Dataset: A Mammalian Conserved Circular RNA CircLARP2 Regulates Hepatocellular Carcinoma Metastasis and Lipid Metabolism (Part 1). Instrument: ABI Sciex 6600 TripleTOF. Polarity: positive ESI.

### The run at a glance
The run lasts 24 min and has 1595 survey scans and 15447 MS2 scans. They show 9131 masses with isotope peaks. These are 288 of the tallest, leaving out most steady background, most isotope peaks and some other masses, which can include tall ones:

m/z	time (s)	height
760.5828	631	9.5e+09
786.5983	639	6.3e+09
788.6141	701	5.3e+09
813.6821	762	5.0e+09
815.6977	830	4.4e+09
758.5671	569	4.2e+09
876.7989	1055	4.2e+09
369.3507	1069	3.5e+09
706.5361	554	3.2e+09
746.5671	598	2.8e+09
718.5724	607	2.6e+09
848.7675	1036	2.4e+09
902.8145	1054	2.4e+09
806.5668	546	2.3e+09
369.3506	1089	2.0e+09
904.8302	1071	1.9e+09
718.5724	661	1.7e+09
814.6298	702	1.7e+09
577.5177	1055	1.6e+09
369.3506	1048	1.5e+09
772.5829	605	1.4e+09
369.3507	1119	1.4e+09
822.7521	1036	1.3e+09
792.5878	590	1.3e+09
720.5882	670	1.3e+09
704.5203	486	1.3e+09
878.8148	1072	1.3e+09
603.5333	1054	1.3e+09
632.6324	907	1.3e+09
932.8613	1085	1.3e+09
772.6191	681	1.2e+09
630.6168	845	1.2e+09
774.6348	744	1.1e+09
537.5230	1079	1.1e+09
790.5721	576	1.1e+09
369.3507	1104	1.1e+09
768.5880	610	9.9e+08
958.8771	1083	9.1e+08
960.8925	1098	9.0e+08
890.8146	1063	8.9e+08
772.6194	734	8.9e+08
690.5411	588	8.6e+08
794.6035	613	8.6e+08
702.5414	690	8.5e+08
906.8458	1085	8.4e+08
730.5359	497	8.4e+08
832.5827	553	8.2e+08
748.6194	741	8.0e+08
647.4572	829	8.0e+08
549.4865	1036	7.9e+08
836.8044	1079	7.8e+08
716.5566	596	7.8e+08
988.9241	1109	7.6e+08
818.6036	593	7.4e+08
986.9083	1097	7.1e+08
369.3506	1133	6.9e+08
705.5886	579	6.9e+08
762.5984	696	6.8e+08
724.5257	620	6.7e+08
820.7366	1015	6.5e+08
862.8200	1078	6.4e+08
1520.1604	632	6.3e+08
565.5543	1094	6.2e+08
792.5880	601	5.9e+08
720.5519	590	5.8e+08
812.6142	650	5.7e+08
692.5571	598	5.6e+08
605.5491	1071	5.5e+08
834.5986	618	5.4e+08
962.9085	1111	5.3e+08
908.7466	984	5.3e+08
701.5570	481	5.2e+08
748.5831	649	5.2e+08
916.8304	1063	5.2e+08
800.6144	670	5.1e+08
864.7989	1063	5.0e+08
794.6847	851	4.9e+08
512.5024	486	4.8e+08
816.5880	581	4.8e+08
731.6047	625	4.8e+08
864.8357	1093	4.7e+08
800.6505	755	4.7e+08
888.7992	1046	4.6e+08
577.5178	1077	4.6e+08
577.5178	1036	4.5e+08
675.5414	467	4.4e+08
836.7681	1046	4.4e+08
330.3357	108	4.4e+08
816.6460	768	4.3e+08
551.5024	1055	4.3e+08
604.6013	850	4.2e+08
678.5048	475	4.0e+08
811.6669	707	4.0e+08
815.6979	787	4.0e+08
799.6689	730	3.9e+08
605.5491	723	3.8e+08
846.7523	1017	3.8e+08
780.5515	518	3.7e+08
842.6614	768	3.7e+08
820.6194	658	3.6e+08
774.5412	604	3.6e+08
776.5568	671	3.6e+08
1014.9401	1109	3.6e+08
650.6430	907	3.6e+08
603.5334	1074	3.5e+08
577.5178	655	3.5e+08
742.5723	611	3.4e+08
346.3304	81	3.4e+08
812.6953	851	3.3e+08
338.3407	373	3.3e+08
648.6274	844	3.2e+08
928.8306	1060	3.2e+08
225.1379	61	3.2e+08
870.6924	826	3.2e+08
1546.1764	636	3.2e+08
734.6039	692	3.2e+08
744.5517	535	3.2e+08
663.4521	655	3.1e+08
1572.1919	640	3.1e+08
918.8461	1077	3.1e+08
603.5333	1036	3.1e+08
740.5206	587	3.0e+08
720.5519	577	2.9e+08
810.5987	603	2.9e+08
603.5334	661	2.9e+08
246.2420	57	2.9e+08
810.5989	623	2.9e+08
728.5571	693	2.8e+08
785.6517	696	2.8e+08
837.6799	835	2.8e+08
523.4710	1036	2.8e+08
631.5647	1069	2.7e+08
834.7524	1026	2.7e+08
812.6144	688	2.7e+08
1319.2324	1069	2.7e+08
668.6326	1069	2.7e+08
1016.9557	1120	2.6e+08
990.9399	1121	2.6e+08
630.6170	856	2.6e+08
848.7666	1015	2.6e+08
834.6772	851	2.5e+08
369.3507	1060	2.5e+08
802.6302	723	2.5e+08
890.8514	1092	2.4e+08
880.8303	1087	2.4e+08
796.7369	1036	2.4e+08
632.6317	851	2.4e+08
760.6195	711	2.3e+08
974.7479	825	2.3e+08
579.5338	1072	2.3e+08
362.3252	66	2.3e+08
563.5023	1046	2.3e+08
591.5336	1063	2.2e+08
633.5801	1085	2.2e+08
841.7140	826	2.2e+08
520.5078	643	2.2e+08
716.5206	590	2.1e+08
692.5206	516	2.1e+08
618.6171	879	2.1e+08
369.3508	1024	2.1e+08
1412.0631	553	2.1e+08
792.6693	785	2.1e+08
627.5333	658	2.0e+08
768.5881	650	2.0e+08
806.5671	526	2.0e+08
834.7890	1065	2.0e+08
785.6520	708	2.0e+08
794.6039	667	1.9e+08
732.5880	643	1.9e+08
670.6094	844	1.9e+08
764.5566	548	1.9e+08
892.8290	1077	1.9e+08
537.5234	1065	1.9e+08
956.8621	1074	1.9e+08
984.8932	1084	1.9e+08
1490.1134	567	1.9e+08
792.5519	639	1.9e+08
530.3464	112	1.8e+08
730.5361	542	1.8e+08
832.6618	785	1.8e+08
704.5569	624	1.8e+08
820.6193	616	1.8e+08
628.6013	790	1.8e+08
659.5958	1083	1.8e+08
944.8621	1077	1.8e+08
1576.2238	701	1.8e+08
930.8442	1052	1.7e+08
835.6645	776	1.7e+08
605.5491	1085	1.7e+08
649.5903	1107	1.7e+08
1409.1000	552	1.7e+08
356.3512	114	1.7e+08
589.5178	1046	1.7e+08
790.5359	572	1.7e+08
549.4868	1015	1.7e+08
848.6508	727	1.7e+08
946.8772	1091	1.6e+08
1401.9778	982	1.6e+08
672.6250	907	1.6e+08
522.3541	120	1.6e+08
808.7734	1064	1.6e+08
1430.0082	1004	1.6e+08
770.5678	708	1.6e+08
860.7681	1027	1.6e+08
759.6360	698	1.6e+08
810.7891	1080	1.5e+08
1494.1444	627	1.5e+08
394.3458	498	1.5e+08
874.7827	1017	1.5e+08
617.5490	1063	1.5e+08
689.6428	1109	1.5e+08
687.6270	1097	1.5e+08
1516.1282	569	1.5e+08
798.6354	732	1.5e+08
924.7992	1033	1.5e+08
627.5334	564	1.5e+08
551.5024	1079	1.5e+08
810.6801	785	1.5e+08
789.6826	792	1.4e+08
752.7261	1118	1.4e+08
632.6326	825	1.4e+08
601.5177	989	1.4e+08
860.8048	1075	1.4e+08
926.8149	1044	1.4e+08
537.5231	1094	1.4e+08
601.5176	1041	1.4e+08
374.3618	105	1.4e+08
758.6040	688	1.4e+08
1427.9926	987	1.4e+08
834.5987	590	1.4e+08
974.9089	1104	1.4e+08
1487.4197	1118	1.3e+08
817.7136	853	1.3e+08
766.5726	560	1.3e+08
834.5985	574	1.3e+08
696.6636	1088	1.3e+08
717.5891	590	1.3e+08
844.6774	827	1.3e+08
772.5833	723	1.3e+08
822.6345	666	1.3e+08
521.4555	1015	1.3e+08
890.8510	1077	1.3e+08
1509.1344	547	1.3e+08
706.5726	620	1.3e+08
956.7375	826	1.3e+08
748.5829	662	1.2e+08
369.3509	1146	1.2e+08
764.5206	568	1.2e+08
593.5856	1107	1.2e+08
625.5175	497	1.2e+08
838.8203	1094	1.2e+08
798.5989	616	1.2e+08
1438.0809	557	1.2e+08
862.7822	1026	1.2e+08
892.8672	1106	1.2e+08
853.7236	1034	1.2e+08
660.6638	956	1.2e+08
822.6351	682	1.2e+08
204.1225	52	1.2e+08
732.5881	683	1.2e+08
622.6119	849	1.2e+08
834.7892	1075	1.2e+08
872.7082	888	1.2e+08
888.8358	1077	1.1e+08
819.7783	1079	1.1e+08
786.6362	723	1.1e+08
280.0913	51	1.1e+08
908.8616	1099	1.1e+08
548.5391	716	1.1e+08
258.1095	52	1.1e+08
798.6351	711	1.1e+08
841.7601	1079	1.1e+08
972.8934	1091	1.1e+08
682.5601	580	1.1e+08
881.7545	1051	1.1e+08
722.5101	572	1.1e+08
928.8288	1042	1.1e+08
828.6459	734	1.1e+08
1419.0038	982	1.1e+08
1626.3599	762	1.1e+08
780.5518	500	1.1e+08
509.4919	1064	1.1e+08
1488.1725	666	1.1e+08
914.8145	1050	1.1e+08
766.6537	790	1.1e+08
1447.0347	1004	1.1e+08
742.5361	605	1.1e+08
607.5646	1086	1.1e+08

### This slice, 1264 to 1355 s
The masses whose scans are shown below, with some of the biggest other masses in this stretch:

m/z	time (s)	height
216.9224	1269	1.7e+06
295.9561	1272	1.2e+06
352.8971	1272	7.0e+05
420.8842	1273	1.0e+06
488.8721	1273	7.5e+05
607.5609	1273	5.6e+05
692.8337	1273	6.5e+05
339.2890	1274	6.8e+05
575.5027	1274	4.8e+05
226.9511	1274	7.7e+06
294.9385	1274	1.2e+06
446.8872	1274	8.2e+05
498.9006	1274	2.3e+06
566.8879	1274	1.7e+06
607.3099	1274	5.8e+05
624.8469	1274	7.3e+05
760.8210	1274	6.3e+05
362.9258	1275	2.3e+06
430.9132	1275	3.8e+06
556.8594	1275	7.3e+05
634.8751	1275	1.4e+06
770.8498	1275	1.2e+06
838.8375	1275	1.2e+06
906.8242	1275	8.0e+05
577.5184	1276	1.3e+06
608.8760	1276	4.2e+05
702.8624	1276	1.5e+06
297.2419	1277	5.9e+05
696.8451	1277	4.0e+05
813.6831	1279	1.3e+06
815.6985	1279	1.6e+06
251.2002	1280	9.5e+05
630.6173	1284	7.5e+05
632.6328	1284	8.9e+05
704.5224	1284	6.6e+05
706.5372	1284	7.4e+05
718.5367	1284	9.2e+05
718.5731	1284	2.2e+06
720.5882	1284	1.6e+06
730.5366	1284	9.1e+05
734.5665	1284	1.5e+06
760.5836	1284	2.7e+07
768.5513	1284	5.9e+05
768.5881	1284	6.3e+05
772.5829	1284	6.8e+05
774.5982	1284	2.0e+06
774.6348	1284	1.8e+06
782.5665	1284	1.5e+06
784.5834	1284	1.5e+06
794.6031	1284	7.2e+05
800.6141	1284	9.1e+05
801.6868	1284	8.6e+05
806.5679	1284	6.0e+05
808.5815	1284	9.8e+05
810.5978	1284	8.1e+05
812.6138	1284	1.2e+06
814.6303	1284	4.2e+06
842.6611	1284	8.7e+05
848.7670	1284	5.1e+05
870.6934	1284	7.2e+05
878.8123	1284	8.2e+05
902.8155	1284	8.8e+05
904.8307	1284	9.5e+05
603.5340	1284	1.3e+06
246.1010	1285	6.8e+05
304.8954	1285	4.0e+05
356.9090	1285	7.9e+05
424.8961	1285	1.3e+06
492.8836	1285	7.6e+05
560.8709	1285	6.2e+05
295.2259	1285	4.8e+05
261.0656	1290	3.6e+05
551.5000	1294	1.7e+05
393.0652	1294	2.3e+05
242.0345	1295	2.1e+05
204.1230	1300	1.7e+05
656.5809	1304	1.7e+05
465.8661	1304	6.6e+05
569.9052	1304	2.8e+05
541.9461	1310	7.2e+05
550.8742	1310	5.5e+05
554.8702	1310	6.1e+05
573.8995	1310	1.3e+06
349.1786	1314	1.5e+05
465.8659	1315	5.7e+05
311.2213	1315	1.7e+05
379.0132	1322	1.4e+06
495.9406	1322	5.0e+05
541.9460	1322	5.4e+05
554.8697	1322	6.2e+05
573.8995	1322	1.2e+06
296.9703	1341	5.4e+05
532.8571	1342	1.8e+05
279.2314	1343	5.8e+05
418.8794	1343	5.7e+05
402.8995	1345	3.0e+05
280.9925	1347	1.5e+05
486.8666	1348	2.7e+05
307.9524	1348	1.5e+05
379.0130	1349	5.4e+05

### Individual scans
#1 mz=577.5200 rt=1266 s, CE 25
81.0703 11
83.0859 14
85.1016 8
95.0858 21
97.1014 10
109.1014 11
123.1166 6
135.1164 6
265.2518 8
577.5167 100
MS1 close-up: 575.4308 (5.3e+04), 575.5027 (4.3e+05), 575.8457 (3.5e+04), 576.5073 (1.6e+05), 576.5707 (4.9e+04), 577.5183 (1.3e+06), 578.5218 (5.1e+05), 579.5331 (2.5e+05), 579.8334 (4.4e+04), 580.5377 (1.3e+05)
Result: The ion is C37H69O4+. (p = 1.00). Class: Glycerolipids.
Fragment ions:
- 577.5167 C37H69O4+ precursor
- 265.2518 C18H33O+
- 135.1164 C10H15+
- 123.1166 C9H15+
- 109.1014 C8H13+
- 97.1014 C7H13+
- 95.0858 C7H11+
- 85.1016 C6H13+
- 83.0859 C6H11+
- 81.0703 C6H9+

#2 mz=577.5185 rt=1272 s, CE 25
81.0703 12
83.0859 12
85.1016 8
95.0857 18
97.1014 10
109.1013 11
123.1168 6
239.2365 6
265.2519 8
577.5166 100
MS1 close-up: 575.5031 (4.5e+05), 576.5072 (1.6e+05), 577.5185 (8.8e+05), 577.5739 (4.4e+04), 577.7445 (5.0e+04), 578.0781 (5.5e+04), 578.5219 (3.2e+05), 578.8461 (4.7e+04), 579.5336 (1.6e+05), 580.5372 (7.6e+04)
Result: The ion is C37H69O4+. (p = 1.00). Class: Glycerolipids.
Fragment ions:
- 577.5166 C37H69O4+ precursor
- 265.2519 C18H33O+
- 239.2365 C16H31O+
- 123.1168 C9H15+
- 109.1013 C8H13+
- 97.1014 C7H13+
- 95.0857 C7H11+
- 85.1016 C6H13+
- 83.0859 C6H11+
- 81.0703 C6H9+

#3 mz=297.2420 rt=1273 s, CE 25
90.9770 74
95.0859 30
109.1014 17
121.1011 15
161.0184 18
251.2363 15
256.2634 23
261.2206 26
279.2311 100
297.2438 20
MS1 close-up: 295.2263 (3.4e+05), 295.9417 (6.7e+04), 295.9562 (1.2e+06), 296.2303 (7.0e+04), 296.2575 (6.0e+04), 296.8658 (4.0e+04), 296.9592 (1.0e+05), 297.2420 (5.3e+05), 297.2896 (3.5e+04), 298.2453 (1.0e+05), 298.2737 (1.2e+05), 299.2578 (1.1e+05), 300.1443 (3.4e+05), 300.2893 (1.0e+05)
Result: The ion is C18H33O3+. (p = 1.00).
Fragment ions:
- 297.2438 C18H33O3+ precursor
- 279.2311 C18H31O2+ (loss of H2O)
- 261.2206 C18H29O+ (loss of 2 H2O)
- 251.2363 C17H31O+ (loss of CH2O2)
- 121.1011 C9H13+
- 109.1014 C8H13+
- 95.0859 C7H11+

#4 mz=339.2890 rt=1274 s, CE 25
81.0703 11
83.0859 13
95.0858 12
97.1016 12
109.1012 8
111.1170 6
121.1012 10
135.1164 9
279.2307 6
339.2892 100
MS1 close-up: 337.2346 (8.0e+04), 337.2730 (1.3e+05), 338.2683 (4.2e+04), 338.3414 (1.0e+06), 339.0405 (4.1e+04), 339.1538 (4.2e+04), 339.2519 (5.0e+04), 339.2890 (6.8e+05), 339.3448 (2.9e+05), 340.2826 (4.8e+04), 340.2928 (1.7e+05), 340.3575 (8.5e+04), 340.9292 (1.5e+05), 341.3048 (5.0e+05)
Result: The ion is C21H39O3+. (p = 1.00). Class: Glycerolipids.
Fragment ions:
- 339.2892 C21H39O3+ precursor
- 135.1164 C10H15+
- 121.1012 C9H13+
- 111.1170 C8H15+
- 109.1012 C8H13+
- 97.1016 C7H13+
- 95.0858 C7H11+
- 83.0859 C6H11+
- 81.0703 C6H9+

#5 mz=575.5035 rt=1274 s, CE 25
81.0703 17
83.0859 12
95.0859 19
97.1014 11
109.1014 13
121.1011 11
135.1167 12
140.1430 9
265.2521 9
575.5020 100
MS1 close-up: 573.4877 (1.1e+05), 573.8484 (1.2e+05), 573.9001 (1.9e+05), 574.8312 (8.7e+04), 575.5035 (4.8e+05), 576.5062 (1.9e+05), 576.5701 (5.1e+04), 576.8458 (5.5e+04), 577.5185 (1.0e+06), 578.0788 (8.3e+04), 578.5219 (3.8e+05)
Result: Ion formula probably C37H67O4+. (p = 0.54).
Fragment ions:
- 575.5020 C37H67O4+ precursor
- 265.2521 C18H33O+
- 135.1167 C10H15+
- 121.1011 C9H13+
- 109.1014 C8H13+
- 97.1014 C7H13+
- 95.0859 C7H11+
- 83.0859 C6H11+
- 81.0703 C6H9+

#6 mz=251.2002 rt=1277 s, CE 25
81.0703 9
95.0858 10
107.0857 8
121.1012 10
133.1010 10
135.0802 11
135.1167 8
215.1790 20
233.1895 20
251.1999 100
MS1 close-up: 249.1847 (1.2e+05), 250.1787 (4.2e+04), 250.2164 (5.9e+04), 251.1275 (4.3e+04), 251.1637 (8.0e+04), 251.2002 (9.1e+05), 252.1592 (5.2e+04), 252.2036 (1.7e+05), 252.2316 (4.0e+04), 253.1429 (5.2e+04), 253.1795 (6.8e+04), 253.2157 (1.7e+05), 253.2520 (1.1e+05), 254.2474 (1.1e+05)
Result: The ion is C16H27O2+. (p = 1.00).
Fragment ions:
- 251.1999 C16H27O2+ precursor
- 233.1895 C16H25O+ (loss of H2O)
- 215.1790 C16H23+ (loss of 2 H2O)
- 135.1167 C10H15+
- 135.0802 C9H11O+
- 133.1010 C10H13+
- 121.1012 C9H13+
- 107.0857 C8H11+
- 95.0858 C7H11+
- 81.0703 C6H9+

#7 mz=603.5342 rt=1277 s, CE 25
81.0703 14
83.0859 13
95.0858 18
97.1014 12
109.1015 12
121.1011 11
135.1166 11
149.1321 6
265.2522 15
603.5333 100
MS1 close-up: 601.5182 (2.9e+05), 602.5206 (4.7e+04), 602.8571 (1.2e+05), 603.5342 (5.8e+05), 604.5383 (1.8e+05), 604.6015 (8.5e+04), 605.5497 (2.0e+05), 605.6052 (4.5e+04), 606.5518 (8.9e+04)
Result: The ion is C39H71O4+. (p = 1.00). Class: Glycerolipids.
Fragment ions:
- 603.5333 C39H71O4+ precursor
- 265.2522 C18H33O+
- 149.1321 C11H17+
- 135.1166 C10H15+
- 121.1011 C9H13+
- 109.1015 C8H13+
- 97.1014 C7H13+
- 95.0858 C7H11+
- 83.0859 C6H11+
- 81.0703 C6H9+

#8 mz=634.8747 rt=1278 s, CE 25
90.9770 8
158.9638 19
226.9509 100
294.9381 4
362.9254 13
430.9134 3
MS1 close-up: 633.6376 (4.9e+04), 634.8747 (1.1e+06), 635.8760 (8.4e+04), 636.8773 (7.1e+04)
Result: Likely salt cluster ion. (p = 0.80)

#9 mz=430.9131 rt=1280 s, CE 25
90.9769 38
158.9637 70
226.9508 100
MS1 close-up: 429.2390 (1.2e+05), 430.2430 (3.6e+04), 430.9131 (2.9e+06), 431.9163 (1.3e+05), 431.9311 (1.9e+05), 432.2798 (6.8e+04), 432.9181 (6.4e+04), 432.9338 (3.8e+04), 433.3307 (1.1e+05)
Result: Likely salt cluster ion. (p = 0.80)

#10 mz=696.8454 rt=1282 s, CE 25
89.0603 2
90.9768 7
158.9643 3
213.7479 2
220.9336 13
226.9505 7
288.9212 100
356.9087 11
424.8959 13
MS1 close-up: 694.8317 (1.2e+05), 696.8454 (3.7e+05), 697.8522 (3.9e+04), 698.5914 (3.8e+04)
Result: Likely inorganic or metal-containing ion. (p = 0.80)

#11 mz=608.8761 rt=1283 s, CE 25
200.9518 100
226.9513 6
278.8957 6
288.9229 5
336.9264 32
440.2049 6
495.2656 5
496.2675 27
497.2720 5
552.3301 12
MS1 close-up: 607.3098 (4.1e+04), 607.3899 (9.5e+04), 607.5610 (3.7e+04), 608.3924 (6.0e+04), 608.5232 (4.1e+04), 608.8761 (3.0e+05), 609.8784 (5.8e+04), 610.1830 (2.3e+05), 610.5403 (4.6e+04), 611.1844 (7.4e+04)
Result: Reads as salt cluster ion (C7H9N2O18Na7K+). (p = 0.63)

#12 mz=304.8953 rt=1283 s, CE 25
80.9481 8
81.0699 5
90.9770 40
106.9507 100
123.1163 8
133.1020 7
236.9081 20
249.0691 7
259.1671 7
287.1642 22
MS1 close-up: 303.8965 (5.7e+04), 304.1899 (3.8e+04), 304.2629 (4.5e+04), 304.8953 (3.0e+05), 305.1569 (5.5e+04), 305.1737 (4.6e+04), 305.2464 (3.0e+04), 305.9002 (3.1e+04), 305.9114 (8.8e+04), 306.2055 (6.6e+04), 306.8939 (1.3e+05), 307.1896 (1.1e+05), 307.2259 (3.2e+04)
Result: Likely inorganic or metal-containing ion. (p = 0.80)

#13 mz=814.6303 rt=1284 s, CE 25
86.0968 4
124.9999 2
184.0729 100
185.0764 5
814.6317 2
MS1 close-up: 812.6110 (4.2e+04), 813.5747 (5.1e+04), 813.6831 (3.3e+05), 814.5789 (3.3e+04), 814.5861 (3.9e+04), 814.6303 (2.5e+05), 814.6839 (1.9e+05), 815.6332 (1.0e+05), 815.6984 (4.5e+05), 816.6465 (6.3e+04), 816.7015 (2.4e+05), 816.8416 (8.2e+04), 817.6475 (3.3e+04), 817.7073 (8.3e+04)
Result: Likely formula C46H88NO8P ([M+H]+, ion C46H89NO8P+). (p = 1.00). Class: Glycerophospholipids.
Fragment ions:
- 814.6317 C46H89NO8P+ precursor
- 184.0729 C5H15NO4P+
- 86.0968 C5H12N+

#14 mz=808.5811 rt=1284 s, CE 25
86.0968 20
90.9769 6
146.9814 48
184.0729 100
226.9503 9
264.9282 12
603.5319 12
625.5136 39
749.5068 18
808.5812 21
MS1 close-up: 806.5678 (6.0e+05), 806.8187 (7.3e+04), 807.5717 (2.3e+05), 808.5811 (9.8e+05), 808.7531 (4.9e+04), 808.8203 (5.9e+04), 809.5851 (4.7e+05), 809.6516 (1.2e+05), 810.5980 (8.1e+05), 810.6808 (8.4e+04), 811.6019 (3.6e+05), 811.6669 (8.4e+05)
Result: Ion formula probably C44H84NNaO8P+. (p = 0.77). Class: Glycerophospholipids.
Fragment ions:
- 808.5812 C44H84NNaO8P+ precursor
- 603.5319 C37H72NaO4+
- 146.9814 C2H5NaO4P+
- 86.0968 C5H12N+

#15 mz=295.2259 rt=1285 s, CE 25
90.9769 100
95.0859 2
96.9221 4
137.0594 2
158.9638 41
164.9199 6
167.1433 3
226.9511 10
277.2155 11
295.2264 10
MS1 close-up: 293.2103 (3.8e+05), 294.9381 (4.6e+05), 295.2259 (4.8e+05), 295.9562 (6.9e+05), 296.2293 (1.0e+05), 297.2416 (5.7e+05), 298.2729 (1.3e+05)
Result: Likely formula C18H30O3 ([M+H]+, ion C18H31O3+). Much of the strong signal is not assigned to this ion.

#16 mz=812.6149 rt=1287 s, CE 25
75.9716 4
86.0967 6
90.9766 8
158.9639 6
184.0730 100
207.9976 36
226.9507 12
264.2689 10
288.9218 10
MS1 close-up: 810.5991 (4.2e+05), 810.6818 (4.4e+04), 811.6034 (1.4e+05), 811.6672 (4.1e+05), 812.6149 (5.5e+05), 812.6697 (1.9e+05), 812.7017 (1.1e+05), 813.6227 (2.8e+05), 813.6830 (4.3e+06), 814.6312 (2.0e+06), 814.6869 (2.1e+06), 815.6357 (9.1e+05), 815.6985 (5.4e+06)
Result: Lipid: PC 38:3 (C46H86NO8P, [M+H]+). Only the total of carbons and double bonds is known.
Fragment ions:
- 264.2689 C18H34N+
- 184.0730 C5H15NO4P+
- 86.0967 C5H12N+

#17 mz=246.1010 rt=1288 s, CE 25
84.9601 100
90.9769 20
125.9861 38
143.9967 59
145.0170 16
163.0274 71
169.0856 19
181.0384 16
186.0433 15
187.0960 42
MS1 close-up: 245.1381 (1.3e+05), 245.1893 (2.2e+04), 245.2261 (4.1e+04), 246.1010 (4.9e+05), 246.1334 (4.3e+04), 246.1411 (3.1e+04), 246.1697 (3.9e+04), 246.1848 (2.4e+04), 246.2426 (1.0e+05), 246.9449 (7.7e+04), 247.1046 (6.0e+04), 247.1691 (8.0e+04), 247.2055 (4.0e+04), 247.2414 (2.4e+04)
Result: Reads as calcium adduct ion (CaC9H20NO4+). A better scan would help confirm this. (p = 0.84)

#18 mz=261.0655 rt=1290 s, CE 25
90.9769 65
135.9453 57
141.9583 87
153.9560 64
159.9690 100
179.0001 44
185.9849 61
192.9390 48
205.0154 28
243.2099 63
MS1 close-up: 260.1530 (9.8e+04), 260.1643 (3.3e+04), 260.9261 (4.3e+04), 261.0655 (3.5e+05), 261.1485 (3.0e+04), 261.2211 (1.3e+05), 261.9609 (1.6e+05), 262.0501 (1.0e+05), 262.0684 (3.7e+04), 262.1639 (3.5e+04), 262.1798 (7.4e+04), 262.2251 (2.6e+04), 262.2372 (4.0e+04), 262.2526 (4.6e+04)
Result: Reads as iron adduct ion (FeC9H19NO4+). (p = 0.81)

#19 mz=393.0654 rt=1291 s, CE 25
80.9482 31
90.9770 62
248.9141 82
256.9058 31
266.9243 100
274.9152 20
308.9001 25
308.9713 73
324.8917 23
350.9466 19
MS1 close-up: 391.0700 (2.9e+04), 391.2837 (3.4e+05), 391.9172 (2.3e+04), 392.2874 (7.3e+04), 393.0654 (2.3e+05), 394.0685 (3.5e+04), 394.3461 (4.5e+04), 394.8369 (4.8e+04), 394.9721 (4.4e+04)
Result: Likely inorganic or metal-containing ion. (p = 0.80)

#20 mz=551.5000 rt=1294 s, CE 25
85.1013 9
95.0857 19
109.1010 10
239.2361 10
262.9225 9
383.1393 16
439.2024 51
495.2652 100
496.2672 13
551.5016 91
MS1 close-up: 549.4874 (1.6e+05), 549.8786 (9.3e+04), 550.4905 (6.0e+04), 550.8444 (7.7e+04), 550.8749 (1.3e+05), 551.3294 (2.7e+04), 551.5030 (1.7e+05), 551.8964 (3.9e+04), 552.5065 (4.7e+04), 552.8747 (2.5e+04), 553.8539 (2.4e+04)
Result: Ion formula probably C35H67O4+. Much of the strong signal is not assigned to this ion.

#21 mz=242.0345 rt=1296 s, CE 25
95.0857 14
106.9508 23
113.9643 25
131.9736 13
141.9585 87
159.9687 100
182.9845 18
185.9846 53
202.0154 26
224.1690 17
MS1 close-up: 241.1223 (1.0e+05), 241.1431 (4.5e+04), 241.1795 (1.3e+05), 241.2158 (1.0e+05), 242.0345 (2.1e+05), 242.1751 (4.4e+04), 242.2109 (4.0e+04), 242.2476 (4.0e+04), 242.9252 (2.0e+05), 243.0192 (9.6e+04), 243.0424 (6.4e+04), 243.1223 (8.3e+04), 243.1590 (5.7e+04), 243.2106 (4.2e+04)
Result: Likely inorganic or metal-containing ion. (p = 0.80) The spectrum may be mixed.

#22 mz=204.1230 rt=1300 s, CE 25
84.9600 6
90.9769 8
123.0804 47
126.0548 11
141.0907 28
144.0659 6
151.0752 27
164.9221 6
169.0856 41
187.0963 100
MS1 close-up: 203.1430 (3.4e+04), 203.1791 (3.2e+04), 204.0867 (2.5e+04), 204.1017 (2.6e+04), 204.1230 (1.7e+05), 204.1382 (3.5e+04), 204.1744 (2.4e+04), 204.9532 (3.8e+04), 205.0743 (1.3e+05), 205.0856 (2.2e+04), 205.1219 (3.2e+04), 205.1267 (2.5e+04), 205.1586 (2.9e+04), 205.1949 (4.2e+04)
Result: Likely formula C9H14O4 ([M+NH4]+, ion C9H18NO4+). (p = 0.86).
Fragment ions:
- 187.0963 C9H15O4+ (loss of NH3)
- 169.0856 C9H13O3+ (loss of H2O + NH3)
- 151.0752 C9H11O2+ (loss of 2 H2O + NH3)
- 141.0907 C8H13O2+ (loss of CH5NO2)
- 123.0804 C8H11O+

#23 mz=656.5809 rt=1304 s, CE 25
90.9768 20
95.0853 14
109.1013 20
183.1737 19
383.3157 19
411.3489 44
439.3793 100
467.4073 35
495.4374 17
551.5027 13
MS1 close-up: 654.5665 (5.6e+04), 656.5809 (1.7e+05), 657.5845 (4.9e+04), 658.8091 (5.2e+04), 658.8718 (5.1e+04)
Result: Lipid: TG 36:0 (C39H74O6, [M+NH4]+). Sum composition; the individual chains are not resolved.
Fragment ions:
- 551.5027 C35H67O4+
- 439.3793 C27H51O4+
- 383.3157 C23H43O4+
- 183.1737 C12H23O+
- 109.1013 C8H13+
- 95.0853 C7H11+

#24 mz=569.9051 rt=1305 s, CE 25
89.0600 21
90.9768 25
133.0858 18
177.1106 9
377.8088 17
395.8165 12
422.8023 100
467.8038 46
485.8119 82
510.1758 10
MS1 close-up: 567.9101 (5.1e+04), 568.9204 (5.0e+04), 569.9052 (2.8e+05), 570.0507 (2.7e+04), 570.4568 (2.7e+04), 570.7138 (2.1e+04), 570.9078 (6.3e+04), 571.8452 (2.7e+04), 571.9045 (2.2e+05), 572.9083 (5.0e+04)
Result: Likely inorganic or metal-containing ion. (p = 0.80)

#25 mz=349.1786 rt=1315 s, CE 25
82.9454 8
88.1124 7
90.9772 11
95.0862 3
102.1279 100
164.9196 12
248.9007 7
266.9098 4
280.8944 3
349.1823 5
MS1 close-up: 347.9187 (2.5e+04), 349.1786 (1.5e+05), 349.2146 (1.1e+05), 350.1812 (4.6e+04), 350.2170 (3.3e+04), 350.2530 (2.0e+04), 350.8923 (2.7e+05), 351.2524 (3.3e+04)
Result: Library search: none. Ranked ion formulas (unconfirmed): C15H29N2O5S+ 0.15. Low-mass fragments fit 102.1279 C6H16N+, 88.1124 C5H14N+.

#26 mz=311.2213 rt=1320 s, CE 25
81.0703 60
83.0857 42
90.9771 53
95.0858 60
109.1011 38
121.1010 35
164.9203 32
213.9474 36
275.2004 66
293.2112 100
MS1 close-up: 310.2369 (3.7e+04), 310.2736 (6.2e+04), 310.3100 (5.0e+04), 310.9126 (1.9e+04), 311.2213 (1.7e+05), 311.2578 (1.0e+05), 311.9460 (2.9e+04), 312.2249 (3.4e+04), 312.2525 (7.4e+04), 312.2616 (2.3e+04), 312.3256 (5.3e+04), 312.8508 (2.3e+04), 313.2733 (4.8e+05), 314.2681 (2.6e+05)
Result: The ion is C18H31O4+. (p = 1.00).
Fragment ions:
- 293.2112 C18H29O3+ (loss of H2O)
- 275.2004 C18H27O2+ (loss of 2 H2O)
- 121.1010 C9H13+
- 109.1011 C8H13+
- 95.0858 C7H11+
- 83.0857 C6H11+
- 81.0703 C6H9+

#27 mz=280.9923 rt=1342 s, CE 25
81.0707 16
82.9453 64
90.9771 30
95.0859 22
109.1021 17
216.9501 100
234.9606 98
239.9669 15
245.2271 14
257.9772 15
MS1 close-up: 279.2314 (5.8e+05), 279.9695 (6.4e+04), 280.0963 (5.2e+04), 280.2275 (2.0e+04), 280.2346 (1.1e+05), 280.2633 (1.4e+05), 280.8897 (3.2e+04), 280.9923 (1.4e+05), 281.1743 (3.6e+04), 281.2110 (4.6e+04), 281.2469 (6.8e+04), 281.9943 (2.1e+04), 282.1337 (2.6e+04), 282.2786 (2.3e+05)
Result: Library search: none. No confident formula. The spectrum may be mixed.

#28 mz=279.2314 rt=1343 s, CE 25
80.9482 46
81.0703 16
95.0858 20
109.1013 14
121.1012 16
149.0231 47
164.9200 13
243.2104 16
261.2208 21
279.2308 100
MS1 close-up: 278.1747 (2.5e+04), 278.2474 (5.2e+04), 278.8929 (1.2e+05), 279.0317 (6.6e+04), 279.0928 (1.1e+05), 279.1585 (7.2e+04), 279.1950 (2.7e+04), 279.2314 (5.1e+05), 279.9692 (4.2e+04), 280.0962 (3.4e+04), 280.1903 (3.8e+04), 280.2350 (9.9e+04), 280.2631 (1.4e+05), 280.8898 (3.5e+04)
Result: The ion is C18H31O2+. (p = 1.00). Class: Fatty Acyls.
Fragment ions:
- 279.2308 C18H31O2+ precursor
- 261.2208 C18H29O+ (loss of H2O)
- 243.2104 C18H27+ (loss of 2 H2O)
- 121.1012 C9H13+
- 109.1013 C8H13+
- 95.0858 C7H11+
- 81.0703 C6H9+

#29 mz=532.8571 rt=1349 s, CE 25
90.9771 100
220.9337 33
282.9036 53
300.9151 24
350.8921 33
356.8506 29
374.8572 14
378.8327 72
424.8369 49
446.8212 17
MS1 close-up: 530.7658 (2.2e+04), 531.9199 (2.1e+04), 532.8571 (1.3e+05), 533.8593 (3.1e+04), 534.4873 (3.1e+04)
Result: Likely inorganic or metal-containing ion. (p = 0.80)

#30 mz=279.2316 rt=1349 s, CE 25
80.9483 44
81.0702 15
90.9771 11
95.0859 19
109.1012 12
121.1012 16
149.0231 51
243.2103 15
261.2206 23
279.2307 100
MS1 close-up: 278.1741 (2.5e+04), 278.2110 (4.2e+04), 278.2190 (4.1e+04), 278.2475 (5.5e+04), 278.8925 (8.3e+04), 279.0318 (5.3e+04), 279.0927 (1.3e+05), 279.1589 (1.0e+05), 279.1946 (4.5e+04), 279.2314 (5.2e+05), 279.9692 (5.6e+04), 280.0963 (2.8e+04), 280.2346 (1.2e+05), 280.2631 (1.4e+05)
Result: The ion is C18H31O2+. (p = 1.00). Class: Fatty Acyls.
Fragment ions:
- 279.2307 C18H31O2+ precursor
- 261.2206 C18H29O+ (loss of H2O)
- 243.2103 C18H27+ (loss of 2 H2O)
- 121.1012 C9H13+
- 109.1012 C8H13+
- 95.0859 C7H11+
- 81.0702 C6H9+

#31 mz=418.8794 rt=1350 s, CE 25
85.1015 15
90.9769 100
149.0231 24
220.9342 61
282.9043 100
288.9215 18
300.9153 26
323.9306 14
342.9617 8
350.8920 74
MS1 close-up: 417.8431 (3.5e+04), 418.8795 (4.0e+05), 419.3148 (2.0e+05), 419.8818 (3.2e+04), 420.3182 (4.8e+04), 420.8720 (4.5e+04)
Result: Likely inorganic or metal-containing ion. (p = 0.80)

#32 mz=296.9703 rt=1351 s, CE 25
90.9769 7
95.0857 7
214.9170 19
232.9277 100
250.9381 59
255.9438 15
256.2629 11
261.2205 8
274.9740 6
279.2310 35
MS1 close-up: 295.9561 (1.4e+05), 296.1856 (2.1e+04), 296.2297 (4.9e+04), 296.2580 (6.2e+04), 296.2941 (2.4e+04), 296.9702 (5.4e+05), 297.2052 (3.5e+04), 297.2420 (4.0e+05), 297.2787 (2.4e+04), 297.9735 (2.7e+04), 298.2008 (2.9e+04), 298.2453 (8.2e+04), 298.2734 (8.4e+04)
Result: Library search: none. No confident formula. Low-mass fragments fit 95.0857 C7H11+.

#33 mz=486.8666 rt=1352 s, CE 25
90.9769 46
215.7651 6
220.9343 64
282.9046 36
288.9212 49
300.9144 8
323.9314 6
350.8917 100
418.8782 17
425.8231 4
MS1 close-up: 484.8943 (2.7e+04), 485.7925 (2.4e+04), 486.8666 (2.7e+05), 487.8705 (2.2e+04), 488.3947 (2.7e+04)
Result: Likely inorganic or metal-containing ion. (p = 0.80)

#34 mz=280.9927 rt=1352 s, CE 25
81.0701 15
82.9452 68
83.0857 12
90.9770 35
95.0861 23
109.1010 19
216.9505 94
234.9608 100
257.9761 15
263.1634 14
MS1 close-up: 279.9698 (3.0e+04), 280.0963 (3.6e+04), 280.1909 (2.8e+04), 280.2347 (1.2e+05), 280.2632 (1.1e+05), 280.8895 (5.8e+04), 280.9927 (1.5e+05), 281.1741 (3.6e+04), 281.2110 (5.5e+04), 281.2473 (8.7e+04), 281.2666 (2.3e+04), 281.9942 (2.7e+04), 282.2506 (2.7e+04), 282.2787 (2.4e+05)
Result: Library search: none. No confident formula. The spectrum may be mixed.

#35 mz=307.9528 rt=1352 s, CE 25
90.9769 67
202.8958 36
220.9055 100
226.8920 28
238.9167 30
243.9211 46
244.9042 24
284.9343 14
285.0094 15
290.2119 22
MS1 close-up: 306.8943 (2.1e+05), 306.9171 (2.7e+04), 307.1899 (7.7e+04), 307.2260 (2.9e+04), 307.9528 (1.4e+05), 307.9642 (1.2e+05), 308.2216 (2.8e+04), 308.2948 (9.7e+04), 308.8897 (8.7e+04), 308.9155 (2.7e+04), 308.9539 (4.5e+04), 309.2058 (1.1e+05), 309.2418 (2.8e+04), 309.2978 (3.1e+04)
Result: Likely inorganic or metal-containing ion. (p = 0.80) The spectrum may be mixed.

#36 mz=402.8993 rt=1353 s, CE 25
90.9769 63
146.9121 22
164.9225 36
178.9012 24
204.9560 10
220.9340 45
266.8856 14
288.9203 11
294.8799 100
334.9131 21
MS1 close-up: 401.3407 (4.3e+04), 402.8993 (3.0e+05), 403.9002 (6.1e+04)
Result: Likely inorganic or metal-containing ion. (p = 0.80)

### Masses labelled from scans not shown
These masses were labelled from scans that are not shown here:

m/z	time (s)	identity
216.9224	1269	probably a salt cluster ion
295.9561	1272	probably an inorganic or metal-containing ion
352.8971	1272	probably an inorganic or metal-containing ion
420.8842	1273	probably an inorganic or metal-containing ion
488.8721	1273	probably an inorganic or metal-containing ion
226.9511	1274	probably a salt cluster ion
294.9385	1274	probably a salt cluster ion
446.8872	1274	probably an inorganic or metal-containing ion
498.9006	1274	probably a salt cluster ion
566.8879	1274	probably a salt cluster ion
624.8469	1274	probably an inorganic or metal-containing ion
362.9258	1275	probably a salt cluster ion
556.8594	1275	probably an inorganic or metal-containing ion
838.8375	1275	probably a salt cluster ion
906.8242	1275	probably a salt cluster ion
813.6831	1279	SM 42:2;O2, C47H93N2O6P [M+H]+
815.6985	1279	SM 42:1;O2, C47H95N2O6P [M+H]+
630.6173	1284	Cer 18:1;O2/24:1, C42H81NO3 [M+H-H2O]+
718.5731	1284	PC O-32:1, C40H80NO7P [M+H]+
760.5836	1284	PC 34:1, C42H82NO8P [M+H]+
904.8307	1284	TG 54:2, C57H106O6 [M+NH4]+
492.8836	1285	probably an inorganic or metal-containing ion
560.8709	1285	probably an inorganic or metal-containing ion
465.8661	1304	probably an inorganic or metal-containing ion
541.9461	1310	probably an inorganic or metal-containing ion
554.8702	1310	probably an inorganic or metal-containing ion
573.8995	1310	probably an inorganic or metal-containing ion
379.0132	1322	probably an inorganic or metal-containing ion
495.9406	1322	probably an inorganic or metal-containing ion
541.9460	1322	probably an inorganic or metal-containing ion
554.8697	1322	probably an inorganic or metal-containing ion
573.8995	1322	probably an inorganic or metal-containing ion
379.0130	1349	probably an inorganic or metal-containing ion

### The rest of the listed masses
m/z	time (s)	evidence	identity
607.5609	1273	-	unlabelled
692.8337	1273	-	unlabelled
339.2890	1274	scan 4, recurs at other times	C21H39O3+ (perhaps background, or a peak's tail)
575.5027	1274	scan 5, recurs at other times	tentatively C37H67O4+ (perhaps background, or a peak's tail)
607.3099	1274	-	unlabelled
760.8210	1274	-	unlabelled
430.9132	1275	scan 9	probably a salt cluster ion
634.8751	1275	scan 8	probably a salt cluster ion
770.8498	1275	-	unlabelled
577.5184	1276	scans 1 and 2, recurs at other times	C37H69O4+ (perhaps background, or a peak's tail)
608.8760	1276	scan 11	probably a salt cluster ion
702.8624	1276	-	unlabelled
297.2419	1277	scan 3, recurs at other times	C18H33O3+ (perhaps background, or a peak's tail)
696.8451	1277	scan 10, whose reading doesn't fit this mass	unlabelled
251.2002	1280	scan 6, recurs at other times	C16H27O2+ (perhaps background, or a peak's tail)
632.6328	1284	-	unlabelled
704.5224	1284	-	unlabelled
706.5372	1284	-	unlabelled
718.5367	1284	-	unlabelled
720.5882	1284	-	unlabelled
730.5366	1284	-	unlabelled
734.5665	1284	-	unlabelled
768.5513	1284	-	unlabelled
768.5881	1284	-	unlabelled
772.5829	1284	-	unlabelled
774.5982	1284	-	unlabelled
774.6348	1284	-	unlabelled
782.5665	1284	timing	probably [M+Na]+ of the molecule that gives 760.5836 (PC 34:1)
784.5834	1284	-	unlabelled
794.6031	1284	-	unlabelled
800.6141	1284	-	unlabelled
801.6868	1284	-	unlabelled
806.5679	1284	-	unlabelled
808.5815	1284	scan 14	tentatively C44H84NNaO8P+
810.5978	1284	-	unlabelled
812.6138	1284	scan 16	PC 38:3, C46H86NO8P [M+H]+
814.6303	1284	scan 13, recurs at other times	probably C46H88NO8P [M+H]+ (perhaps background, or a peak's tail)
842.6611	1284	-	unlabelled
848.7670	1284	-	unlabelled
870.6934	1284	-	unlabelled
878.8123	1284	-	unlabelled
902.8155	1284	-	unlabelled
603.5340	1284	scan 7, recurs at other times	C39H71O4+ (perhaps background, or a peak's tail)
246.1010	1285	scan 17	probably a calcium adduct ion
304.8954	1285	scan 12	probably an inorganic or metal-containing ion
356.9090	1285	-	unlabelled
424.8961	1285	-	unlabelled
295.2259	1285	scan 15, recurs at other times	probably C18H30O3 [M+H]+ (the spectrum may be mixed) (perhaps background, or a peak's tail)
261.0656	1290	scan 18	probably an iron adduct ion
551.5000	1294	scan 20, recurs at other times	tentatively C35H67O4+ (the spectrum may be mixed) (perhaps background, or a peak's tail)
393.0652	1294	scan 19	probably an inorganic or metal-containing ion
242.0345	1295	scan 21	probably an inorganic or metal-containing ion
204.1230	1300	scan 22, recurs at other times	probably C9H14O4 [M+NH4]+ (perhaps background, or a peak's tail)
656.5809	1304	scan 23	TG 36:0, C39H74O6 [M+NH4]+
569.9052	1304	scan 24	probably an inorganic or metal-containing ion
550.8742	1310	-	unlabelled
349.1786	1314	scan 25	unlabelled
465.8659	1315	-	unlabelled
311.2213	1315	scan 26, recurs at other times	C18H31O4+ (perhaps background, or a peak's tail)
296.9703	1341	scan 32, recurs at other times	unlabelled (perhaps background, or a peak's tail)
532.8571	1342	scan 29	probably an inorganic or metal-containing ion
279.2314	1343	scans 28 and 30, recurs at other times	C18H31O2+ (perhaps background, or a peak's tail)
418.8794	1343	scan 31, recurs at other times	probably an inorganic or metal-containing ion (perhaps background, or a peak's tail)
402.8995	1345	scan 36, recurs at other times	probably an inorganic or metal-containing ion (perhaps background, or a peak's tail)
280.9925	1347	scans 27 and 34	unlabelled
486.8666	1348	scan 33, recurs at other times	probably an inorganic or metal-containing ion (perhaps background, or a peak's tail)
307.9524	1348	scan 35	probably an inorganic or metal-containing ion

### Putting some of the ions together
- At 1284 s, 2 masses probably come from one molecule, PC 34:1 (C42H82NO8P): 760.5836 [M+H]+ and 782.5665 [M+Na]+.